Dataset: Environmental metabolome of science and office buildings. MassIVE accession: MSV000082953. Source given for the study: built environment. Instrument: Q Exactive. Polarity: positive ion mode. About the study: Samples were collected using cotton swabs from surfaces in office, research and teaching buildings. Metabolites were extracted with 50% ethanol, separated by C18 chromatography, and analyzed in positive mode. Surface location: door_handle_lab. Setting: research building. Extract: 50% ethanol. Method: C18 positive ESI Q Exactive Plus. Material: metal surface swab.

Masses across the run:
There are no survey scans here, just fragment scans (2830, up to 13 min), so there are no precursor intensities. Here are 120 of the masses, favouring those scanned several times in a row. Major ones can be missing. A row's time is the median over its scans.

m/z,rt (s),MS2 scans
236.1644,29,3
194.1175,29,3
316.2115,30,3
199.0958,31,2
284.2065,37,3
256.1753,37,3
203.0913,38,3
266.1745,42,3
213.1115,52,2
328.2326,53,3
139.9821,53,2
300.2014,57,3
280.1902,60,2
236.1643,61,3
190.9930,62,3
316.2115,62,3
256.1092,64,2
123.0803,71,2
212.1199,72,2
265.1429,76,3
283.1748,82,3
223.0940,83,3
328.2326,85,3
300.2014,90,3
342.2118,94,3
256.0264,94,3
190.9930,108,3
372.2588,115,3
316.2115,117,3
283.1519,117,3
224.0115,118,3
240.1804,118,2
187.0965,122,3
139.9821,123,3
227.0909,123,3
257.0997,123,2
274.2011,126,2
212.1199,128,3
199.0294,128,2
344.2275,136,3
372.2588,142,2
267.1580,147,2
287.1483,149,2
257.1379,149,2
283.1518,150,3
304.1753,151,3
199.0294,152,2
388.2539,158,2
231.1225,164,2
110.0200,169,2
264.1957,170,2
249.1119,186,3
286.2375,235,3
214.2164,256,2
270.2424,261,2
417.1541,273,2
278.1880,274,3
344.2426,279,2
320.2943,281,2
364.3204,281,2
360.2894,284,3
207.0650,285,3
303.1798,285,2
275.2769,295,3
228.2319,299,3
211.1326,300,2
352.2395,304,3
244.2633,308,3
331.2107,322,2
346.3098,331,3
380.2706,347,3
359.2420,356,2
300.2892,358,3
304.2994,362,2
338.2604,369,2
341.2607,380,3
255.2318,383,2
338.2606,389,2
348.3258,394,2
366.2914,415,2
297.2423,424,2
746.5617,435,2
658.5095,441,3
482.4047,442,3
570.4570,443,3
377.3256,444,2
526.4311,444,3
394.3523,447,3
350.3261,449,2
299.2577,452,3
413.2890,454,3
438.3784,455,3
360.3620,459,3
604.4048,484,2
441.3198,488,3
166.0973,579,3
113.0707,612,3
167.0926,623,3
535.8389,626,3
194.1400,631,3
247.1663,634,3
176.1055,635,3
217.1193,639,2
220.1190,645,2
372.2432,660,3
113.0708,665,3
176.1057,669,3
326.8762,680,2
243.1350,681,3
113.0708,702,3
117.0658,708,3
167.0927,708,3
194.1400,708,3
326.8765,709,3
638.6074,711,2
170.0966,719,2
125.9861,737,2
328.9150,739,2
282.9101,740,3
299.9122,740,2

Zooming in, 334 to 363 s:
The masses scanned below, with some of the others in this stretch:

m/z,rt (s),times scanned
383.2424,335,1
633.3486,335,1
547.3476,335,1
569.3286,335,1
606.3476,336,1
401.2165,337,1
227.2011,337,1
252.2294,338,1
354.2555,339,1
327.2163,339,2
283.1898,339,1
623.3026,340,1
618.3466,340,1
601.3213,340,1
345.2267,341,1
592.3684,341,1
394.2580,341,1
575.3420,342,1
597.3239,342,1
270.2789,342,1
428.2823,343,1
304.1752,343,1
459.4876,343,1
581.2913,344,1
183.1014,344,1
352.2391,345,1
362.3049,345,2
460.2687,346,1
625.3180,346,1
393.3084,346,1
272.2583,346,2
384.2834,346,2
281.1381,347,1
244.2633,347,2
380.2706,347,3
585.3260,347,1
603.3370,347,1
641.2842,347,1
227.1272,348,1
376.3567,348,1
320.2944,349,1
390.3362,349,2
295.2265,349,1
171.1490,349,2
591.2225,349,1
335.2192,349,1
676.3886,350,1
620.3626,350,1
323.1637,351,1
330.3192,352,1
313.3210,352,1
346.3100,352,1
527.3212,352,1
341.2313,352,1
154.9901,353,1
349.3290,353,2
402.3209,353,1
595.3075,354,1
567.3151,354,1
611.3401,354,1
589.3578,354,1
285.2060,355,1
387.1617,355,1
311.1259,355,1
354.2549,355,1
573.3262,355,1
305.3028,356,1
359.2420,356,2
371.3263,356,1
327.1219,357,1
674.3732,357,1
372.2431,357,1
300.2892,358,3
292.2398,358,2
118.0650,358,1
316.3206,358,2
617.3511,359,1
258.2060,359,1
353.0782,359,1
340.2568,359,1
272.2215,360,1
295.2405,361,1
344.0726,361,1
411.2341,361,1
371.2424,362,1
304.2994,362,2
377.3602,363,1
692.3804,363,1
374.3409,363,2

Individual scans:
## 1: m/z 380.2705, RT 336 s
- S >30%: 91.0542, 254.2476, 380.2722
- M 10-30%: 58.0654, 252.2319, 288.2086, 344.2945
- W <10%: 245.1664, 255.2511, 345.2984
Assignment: Precursor loses HCl to 344.2945. By mass alone: 91.0542 C7H7+, 58.0654 C3H8N+. Commonly read as 91.0542 (benzyl or tropylium), though other structures fit.

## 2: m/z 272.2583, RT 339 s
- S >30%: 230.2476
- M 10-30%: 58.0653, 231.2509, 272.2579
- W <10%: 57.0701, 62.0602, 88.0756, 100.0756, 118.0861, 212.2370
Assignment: Ion formula C16H34NO2+; adduct and structure open.
Peak assignments: 272.2579: C16H34NO2+ precursor; 230.2476: C14H32NO+; 118.0861: C5H12NO2+; 100.0756: C5H10NO+; 88.0756: C4H10NO+; 58.0653: C3H8N+
Structure candidates for C16H33NO2 [M+H]+, most likely first: 0.33 N-dodecyl-N-(2-hydroxyethyl)acetamide, CCCCCCCCCCCCN(CCO)C(C)=O; 0.07 2-(Dodecyldimethylammonio)acetate, CCCCCCCCCCCC[N+](C)(C)CC(=O)[O-]; 0.60 not listed

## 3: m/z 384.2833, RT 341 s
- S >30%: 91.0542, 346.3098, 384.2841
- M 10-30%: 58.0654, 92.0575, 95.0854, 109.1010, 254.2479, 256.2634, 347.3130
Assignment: By mass alone: 109.1010 C8H13+, 95.0854 C7H11+, 91.0542 C7H7+, 58.0654 C3H8N+. Commonly read as 91.0542 (benzyl or tropylium), though other structures fit.

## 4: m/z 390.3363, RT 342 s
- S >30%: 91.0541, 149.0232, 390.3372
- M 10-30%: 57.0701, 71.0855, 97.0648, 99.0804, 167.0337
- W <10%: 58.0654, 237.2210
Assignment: By mass alone: 99.0804 C6H11O+, 97.0648 C6H9O+, 91.0541 C7H7+, 71.0855 C5H11+, 58.0654 C3H8N+, 57.0701 C4H9+. Commonly read as 91.0541 (benzyl or tropylium), though other structures fit.

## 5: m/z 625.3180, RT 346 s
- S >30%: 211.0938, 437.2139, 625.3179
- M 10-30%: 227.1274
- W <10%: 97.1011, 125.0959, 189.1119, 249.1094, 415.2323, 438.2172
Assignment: Best ion formula, uncertain: C30H50NaO12+.
Peak assignments: 625.3179: C30H50NaO12+ precursor; 437.2139: C21H34NaO8+; 415.2323: C21H35O8+; 249.1094: C12H18NaO4+; 227.1274: C12H19O4+; 211.0938: C9H16NaO4+; 189.1119: C9H17O4+; 125.0959: C8H13O+; 97.1011: C7H13+

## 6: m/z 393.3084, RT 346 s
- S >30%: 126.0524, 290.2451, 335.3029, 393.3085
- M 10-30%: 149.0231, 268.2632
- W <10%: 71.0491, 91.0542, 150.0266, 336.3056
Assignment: [M+Na]+ of C21H42N2O3; a weak lead is Myristamidopropyl betaine, CCCCCCCCCCCCCC(=O)NCCC[N+](C)(C)CC(=O)[O-] or something close to it. Likely class: Carboxylic acids and derivatives.
Peak assignments: 393.3085: C21H42N2NaO3+ precursor; 335.3029: C19H40N2NaO+; 290.2451: C17H33NNaO+; 268.2632: C17H34NO+; 126.0524: C4H9NNaO2+; 91.0542: C7H7+; 71.0491: C4H7O+

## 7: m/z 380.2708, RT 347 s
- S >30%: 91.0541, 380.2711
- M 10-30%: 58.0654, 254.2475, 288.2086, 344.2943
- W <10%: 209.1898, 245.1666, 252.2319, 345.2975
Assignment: Precursor loses HCl to 344.2943. By mass alone: 91.0541 C7H7+, 58.0654 C3H8N+. Commonly read as 91.0541 (benzyl or tropylium), though other structures fit.

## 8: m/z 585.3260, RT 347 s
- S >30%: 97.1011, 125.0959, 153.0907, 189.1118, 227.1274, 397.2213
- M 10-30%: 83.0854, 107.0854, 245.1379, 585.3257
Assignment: Best ion formula, uncertain: C30H49O11+.
Peak assignments: 585.3257: C30H49O11+ precursor; 397.2213: C21H33O7+; 245.1379: C12H21O5+; 227.1274: C12H19O4+; 189.1118: C9H17O4+; 153.0907: C9H13O2+; 125.0959: C8H13O+; 107.0854: C8H11+; 97.1011: C7H13+; 83.0854: C6H11+

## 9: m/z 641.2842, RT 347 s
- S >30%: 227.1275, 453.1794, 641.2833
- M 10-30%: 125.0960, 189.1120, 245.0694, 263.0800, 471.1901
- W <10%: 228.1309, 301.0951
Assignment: By mass alone: 125.0960 C8H13O+.

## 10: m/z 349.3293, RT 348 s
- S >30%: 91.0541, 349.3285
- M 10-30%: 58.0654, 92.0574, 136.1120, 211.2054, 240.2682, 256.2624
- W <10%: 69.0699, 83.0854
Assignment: Likely formula C23H42NO ([M]+, ion C23H42NO+). What was isolated is the M+1 isotope of that ion.

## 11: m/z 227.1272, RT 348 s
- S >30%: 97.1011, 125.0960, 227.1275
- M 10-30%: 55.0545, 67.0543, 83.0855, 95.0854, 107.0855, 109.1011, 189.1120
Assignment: Ion formula C12H19O4+; adduct and structure open.
Peak assignments: 227.1275: C12H19O4+ precursor; 189.1120: C9H17O4+; 125.0960: C8H13O+; 109.1011: C8H13+; 107.0855: C8H11+; 97.1011: C7H13+; 95.0854: C7H11+; 83.0855: C6H11+; 67.0543: C5H7+; 55.0545: C4H7+

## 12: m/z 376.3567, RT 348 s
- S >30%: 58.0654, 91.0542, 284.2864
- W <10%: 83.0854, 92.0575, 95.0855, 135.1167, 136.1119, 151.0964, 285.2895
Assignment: Likely formula C25H45NO ([M+H]+, ion C25H46NO+).
Peak assignments: 136.1119: C9H14N+; 135.1167: C10H15+; 91.0542: C7H7+; 58.0654: C3H8N+
Structure candidates for C25H45NO [M+H]+, most likely first: 0.05 CCCCCCCCCCCCCC(O)CCCCNCc1ccccc1 (in silico); 0.05 CCCCCCCCCCCC(O)CCCCCCNCc1ccccc1 (in silico); 0.04 OCCCCCCCCCCCCCCCCCCNCc1ccccc1 (in silico); 0.86 not listed

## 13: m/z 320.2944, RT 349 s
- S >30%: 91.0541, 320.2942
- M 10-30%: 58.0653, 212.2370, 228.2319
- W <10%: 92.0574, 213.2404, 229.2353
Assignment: Likely formula C21H38NO ([M]+, ion C21H38NO+). Likely class: Benzene and substituted derivatives.
Peak assignments: 320.2942: C21H38NO+ precursor; 228.2319: C14H30NO+; 212.2370: C14H30N+; 91.0541: C7H7+; 58.0653: C3H8N+

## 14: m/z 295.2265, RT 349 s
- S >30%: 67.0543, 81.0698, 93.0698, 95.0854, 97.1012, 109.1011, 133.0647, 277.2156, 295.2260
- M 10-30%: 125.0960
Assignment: Ion formula C18H31O3+; adduct and structure open.
Peak assignments: 295.2260: C18H31O3+ precursor; 277.2156: C18H29O2+; 133.0647: C9H9O+; 125.0960: C8H13O+; 109.1011: C8H13+; 97.1012: C7H13+; 95.0854: C7H11+; 93.0698: C7H9+; 81.0698: C6H9+; 67.0543: C5H7+

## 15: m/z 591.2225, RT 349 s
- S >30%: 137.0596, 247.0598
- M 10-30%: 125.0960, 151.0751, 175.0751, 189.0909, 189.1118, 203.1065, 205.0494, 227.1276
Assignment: Ranked ion formulas (unconfirmed): C33H35O10+, score 0.68. Assuming C33H35O10+: fragments: 247.0598 C13H11O5+, 227.1276 C12H19O4+, 205.0494 C11H9O4+, 203.1065 C13H15O2+, 189.1118 C9H17O4+, 189.0909 C12H13O2+, 175.0751 C11H11O2+, 151.0751 C9H11O2+, 137.0596 C8H9O2+, 125.0960 C8H13O+.

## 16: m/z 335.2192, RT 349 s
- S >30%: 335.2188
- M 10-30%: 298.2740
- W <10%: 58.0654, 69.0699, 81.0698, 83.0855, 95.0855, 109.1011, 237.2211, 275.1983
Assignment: Best ion formula, uncertain: C18H32NaO4+. A better scan would help confirm this.
Peak assignments: 335.2188: C18H32NaO4+ precursor; 275.1983: C16H28NaO2+; 237.2211: C16H29O+; 109.1011: C8H13+; 95.0855: C7H11+; 83.0855: C6H11+; 81.0698: C6H9+; 69.0699: C5H9+

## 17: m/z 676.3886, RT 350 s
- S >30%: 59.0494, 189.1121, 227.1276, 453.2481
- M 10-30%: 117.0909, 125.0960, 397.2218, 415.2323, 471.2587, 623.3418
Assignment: Ranked ion formulas (unconfirmed): C33H58NO13+, score 0.64. The first would be C33H54O13 as [M+NH4]+. Assuming C33H58NO13+: assigned ions: 623.3418 C33H51O11+, 471.2587 C24H39O9+, 453.2481 C24H37O8+, 415.2323 C21H35O8+, 397.2218 C21H33O7+, 227.1276 C12H19O4+, 189.1121 C9H17O4+, 125.0960 C8H13O+, 117.0909 C6H13O2+, 59.0494 C3H7O+.

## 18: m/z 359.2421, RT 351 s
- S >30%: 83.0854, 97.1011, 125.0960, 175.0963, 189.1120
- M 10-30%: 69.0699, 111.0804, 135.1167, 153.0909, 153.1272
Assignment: Likely formula C19H34O6 ([M+H]+, ion C19H35O6+).
Peak assignments: 189.1120: C9H17O4+; 175.0963: C8H15O4+; 153.1272: C10H17O+; 153.0909: C9H13O2+; 135.1167: C10H15+; 125.0960: C8H13O+; 111.0804: C7H11O+; 97.1011: C7H13+; 83.0854: C6H11+; 69.0699: C5H9+

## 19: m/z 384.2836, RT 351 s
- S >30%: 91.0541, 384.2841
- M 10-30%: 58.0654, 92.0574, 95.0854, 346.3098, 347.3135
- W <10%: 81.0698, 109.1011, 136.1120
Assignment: By mass alone: 136.1120 C9H14N+, 109.1011 C8H13+, 95.0854 C7H11+, 91.0541 C7H7+, 81.0698 C6H9+, 58.0654 C3H8N+. Commonly read as 91.0541 (benzyl or tropylium), though other structures fit.

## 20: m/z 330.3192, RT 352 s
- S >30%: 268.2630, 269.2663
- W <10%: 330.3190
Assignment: [M+H]+ of C19H40N2O2; a weak lead is N,N-dimethyl-3-(tetradecanoylamino)propan-1-amine oxide, CCCCCCCCCCCCCC(=O)NCCC[N+](C)(C)[O-] or something close to it. What was isolated is the M+1 isotope of that ion.

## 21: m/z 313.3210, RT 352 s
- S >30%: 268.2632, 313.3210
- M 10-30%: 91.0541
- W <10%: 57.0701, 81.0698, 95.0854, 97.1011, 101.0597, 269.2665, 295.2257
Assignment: Likely formula C19H40N2O ([M+H]+, ion C19H41N2O+). A better scan would help confirm this.
Peak assignments: 313.3210: C19H41N2O+ precursor; 268.2632: C17H34NO+; 97.1011: C7H13+; 95.0854: C7H11+; 91.0541: C7H7+; 81.0698: C6H9+; 57.0701: C4H9+

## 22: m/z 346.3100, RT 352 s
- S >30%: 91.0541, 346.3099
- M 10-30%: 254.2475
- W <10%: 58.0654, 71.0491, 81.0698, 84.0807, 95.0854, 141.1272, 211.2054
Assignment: Ion formula C23H40NO+; adduct and structure open.
Peak assignments: 346.3099: C23H40NO+ precursor; 254.2475: C16H32NO+; 211.2054: C14H27O+; 141.1272: C9H17O+; 95.0854: C7H11+; 91.0541: C7H7+; 84.0807: C5H10N+; 81.0698: C6H9+; 71.0491: C4H7O+; 58.0654: C3H8N+

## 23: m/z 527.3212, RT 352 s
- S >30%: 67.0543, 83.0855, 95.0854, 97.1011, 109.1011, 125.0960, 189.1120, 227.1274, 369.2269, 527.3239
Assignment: Formula only (level 4): ion C28H47O9+; adduct uncertain.
Peak assignments: 527.3239: C28H47O9+ precursor; 369.2269: C20H33O6+; 227.1274: C12H19O4+; 189.1120: C9H17O4+; 125.0960: C8H13O+; 109.1011: C8H13+; 97.1011: C7H13+; 95.0854: C7H11+; 83.0855: C6H11+; 67.0543: C5H7+

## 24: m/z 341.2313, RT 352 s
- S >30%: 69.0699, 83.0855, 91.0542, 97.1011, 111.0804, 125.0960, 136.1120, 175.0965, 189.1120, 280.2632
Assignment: Elutes with scan 18, and the two masses fit one molecule, C19H34O6, as [M+H]+ there and [M+H-H2O]+ here. That would make the ion C19H33O5+.
Peak assignments: 189.1120: C9H17O4+; 175.0965: C8H15O4+; 125.0960: C8H13O+; 111.0804: C7H11O+; 97.1011: C7H13+; 91.0542: C7H7+; 83.0855: C6H11+; 69.0699: C5H9+

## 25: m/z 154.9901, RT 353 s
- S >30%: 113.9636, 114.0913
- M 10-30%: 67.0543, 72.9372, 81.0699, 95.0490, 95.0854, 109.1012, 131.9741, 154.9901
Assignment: Probably not a sample metabolite as such: iron adduct ion, FeC4H7N2O+. A better scan would help confirm this.

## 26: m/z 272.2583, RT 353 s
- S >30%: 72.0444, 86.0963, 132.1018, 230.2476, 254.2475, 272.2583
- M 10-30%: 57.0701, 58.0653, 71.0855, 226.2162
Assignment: Likely formula C16H33NO2 ([M+H]+, ion C16H34NO2+).
Peak assignments: 272.2583: C16H34NO2+ precursor; 254.2475: C16H32NO+; 230.2476: C14H32NO+; 226.2162: C14H28NO+; 132.1018: C6H14NO2+; 86.0963: C5H12N+; 72.0444: C3H6NO+; 71.0855: C5H11+; 58.0653: C3H8N+; 57.0701: C4H9+

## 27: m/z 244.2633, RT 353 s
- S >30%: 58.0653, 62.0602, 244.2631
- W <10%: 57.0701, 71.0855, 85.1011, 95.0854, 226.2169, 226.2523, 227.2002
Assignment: Ion formula C15H34NO+; adduct and structure open.
Peak assignments: 244.2631: C15H34NO+ precursor; 226.2523: C15H32N+; 95.0854: C7H11+; 85.1011: C6H13+; 71.0855: C5H11+; 62.0602: C2H8NO+; 58.0653: C3H8N+; 57.0701: C4H9+

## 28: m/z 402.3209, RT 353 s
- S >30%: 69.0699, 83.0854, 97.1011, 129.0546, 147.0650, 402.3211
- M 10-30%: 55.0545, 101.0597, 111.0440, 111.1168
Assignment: Best ion formula, uncertain: C22H44NO5+.
Peak assignments: 402.3211: C22H44NO5+ precursor; 147.0650: C6H11O4+; 129.0546: C6H9O3+; 111.1168: C8H15+; 111.0440: C6H7O2+; 101.0597: C5H9O2+; 97.1011: C7H13+; 83.0854: C6H11+; 69.0699: C5H9+; 55.0545: C4H7+

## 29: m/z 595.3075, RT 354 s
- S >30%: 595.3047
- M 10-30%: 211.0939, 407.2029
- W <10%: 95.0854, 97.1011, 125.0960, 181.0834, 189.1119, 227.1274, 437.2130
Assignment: Best ion formula, uncertain: C29H48NaO11+.
Peak assignments: 595.3047: C29H48NaO11+ precursor; 437.2130: C21H34NaO8+; 407.2029: C20H32NaO7+; 227.1274: C12H19O4+; 211.0939: C9H16NaO4+; 189.1119: C9H17O4+; 181.0834: C8H14NaO3+; 125.0960: C8H13O+; 97.1011: C7H13+; 95.0854: C7H11+

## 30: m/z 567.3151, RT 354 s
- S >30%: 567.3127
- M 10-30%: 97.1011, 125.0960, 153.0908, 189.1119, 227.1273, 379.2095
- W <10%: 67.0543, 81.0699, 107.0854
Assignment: By mass alone: 125.0960 C8H13O+, 107.0854 C8H11+, 97.1011 C7H13+, 81.0699 C6H9+, 67.0543 C5H7+. Ranked ion formulas (unconfirmed): C29H44N4NaO6+, score 0.17.

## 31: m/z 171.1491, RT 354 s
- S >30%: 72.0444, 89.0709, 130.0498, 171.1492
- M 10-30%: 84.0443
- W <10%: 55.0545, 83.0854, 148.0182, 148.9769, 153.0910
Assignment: Likely formula C9H18N2O ([M+H]+, ion C9H19N2O+).
Peak assignments: 171.1492: C9H19N2O+ precursor; 89.0709: C3H9N2O+; 84.0443: C4H6NO+; 83.0854: C6H11+; 72.0444: C3H6NO+; 55.0545: C4H7+
Structure candidates for C9H18N2O [M+H]+, most likely first: 0.14 3-Cyclohexyl-1,1-dimethylurea, CN(C)C(=O)NC1CCCCC1; 0.86 not listed

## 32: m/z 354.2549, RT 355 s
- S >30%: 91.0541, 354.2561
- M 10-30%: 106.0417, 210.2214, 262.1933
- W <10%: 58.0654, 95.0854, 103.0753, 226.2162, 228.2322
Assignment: By mass alone: 103.0753 C5H11O2+, 95.0854 C7H11+, 91.0541 C7H7+, 58.0654 C3H8N+. Commonly read as 91.0541 (benzyl or tropylium), though other structures fit.

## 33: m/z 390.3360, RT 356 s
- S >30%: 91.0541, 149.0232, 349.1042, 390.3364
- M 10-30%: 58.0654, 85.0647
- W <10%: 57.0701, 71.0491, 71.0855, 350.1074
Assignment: By mass alone: 91.0541 C7H7+, 85.0647 C5H9O+, 71.0855 C5H11+, 71.0491 C4H7O+, 58.0654 C3H8N+, 57.0701 C4H9+. Commonly read as 91.0541 (benzyl or tropylium), though other structures fit.

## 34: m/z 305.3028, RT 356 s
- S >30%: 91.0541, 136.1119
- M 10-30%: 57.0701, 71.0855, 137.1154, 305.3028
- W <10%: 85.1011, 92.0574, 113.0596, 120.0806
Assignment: Likely formula C21H38N ([M]+, ion C21H38N+). Likely class: Benzene and substituted derivatives. What was isolated is the M+1 isotope of that ion.

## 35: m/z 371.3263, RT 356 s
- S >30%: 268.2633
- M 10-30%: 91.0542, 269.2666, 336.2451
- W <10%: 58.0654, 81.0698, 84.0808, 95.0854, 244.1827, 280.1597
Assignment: Level 3: C21H43N2O3 | [M]+ | Myristamidopropyl betaine or isomer | CCCCCCCCCCCCCC(=O)NCCC[N+](C)(C)CC(=O)O Branching and double-bond position are not determined by this spectrum.
Peak assignments: 268.2633: C17H34NO+; 95.0854: C7H11+; 81.0698: C6H9+

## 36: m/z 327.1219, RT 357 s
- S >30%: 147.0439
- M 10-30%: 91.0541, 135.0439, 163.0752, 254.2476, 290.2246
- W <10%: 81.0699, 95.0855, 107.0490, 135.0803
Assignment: Ranked ion formulas (unconfirmed): C19H19O5+, score 0.57; C11H23N2O7S+, score 0.14. Assuming C19H19O5+: fragments: 163.0752 C10H11O2+, 147.0439 C9H7O2+, 135.0803 C9H11O+, 135.0439 C8H7O2+, 107.0490 C7H7O+, 95.0855 C7H11+, 91.0541 C7H7+, 81.0699 C6H9+.

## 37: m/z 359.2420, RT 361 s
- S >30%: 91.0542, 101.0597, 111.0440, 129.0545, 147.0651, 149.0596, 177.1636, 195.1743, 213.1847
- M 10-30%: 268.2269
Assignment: Likely formula C19H34O6 ([M+H]+, ion C19H35O6+).
Peak assignments: 213.1847: C13H25O2+; 195.1743: C13H23O+; 177.1636: C13H21+; 149.0596: C9H9O2+; 147.0651: C6H11O4+; 129.0545: C6H9O3+; 111.0440: C6H7O2+; 101.0597: C5H9O2+; 91.0542: C7H7+

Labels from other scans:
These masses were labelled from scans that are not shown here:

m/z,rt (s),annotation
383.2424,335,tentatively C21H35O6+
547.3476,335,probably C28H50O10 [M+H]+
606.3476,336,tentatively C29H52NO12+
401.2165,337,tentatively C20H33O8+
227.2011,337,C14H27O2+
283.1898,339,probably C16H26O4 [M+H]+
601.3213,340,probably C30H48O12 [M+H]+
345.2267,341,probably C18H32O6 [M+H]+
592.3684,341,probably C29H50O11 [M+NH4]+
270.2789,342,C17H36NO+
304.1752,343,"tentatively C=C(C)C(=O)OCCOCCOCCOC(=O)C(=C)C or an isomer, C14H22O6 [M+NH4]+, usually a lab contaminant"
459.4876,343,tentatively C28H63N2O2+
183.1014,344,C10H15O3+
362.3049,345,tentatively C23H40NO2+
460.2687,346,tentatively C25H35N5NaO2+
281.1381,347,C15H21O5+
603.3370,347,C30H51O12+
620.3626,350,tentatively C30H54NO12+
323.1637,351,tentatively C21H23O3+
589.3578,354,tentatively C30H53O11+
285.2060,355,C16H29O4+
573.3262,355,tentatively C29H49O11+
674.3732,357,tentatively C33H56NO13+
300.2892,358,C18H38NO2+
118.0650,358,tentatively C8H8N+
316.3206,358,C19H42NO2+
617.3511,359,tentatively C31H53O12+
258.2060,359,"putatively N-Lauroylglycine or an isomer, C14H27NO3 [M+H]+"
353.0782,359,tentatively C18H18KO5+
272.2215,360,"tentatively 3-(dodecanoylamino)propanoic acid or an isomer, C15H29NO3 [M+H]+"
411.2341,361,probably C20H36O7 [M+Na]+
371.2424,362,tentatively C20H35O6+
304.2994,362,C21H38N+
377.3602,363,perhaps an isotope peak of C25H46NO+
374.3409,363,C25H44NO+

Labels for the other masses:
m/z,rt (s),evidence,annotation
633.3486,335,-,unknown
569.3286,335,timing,probably [M+Na]+ of the molecule that gives 547.3476 (C28H50O10)
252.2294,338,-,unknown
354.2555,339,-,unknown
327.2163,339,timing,probably [M+H-H2O]+ of the molecule that gives 345.2267 (C18H32O6)
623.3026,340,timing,probably [M+Na]+ of the molecule that gives 601.3213 (C30H48O12)
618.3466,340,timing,probably [M+NH4]+ of the molecule that gives 601.3213 (C30H48O12)
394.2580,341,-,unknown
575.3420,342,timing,probably [M+H]+ of the molecule that gives 592.3684 (C29H50O11)
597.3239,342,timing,probably [M+Na]+ of the molecule that gives 592.3684 (C29H50O11)
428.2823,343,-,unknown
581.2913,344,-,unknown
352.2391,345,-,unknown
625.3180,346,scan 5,tentatively C30H50NaO12+
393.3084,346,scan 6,"tentatively Myristamidopropyl betaine or an isomer, C21H42N2O3 [M+Na]+, usually a lab contaminant"
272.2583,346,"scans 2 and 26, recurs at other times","probably C16H33NO2 [M+H]+ (perhaps background, or a peak's tail)"
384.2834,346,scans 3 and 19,unknown
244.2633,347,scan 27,C15H34NO+
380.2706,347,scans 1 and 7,unknown
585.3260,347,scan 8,tentatively C30H49O11+
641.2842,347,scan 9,unknown
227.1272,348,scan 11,C12H19O4+
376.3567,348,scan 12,probably C25H45NO [M+H]+
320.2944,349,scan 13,probably C21H38NO [M]+
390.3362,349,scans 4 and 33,unknown
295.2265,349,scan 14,C18H31O3+
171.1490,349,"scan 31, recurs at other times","probably C9H18N2O [M+H]+ (perhaps background, or a peak's tail)"
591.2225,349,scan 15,unknown
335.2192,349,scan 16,tentatively C18H32NaO4+
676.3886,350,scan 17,unknown
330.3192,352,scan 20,perhaps an isotope peak of C19H41N2O2+
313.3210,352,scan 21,probably C19H40N2O [M+H]+
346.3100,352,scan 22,C23H40NO+
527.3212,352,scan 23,C28H47O9+
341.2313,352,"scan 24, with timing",probably [M+H-H2O]+ of the molecule that gives 359.2420 (C19H34O6)
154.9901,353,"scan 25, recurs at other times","probably an iron adduct ion (perhaps background, or a peak's tail)"
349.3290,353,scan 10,perhaps an isotope peak of C23H42NO+
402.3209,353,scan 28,tentatively C22H44NO5+
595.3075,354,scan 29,tentatively C29H48NaO11+
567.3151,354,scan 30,unknown
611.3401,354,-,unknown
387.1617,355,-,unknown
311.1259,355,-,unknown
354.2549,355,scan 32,unknown
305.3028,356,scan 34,perhaps an isotope peak of C21H38N+
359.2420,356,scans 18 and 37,probably C19H34O6 [M+H]+
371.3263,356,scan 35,"tentatively Myristamidopropyl betaine or an isomer, C21H43N2O3 [M]+, usually a lab contaminant"
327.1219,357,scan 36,unknown
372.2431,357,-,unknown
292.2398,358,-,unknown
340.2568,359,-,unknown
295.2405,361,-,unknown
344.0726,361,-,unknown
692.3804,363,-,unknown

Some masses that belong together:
- At 335 s, 2 masses probably come from one molecule, C28H50O10: 547.3476 [M+H]+ and 569.3286 [M+Na]+.
- At 340 s, 3 masses probably come from one molecule, C30H48O12: 601.3213 [M+H]+, 623.3026 [M+Na]+ and 618.3466 [M+NH4]+.
- At 341 s, 2 masses probably come from one molecule, C18H32O6: 345.2267 [M+H]+ and 327.2163 [M+H-H2O]+.
- At 341 s, 3 masses probably come from one molecule, C29H50O11: 592.3684 [M+NH4]+, 575.3420 [M+H]+ and 597.3239 [M+Na]+.
- At 356 s, 2 masses probably come from one molecule, C19H34O6: 359.2420 [M+H]+ and 341.2313 [M+H-H2O]+.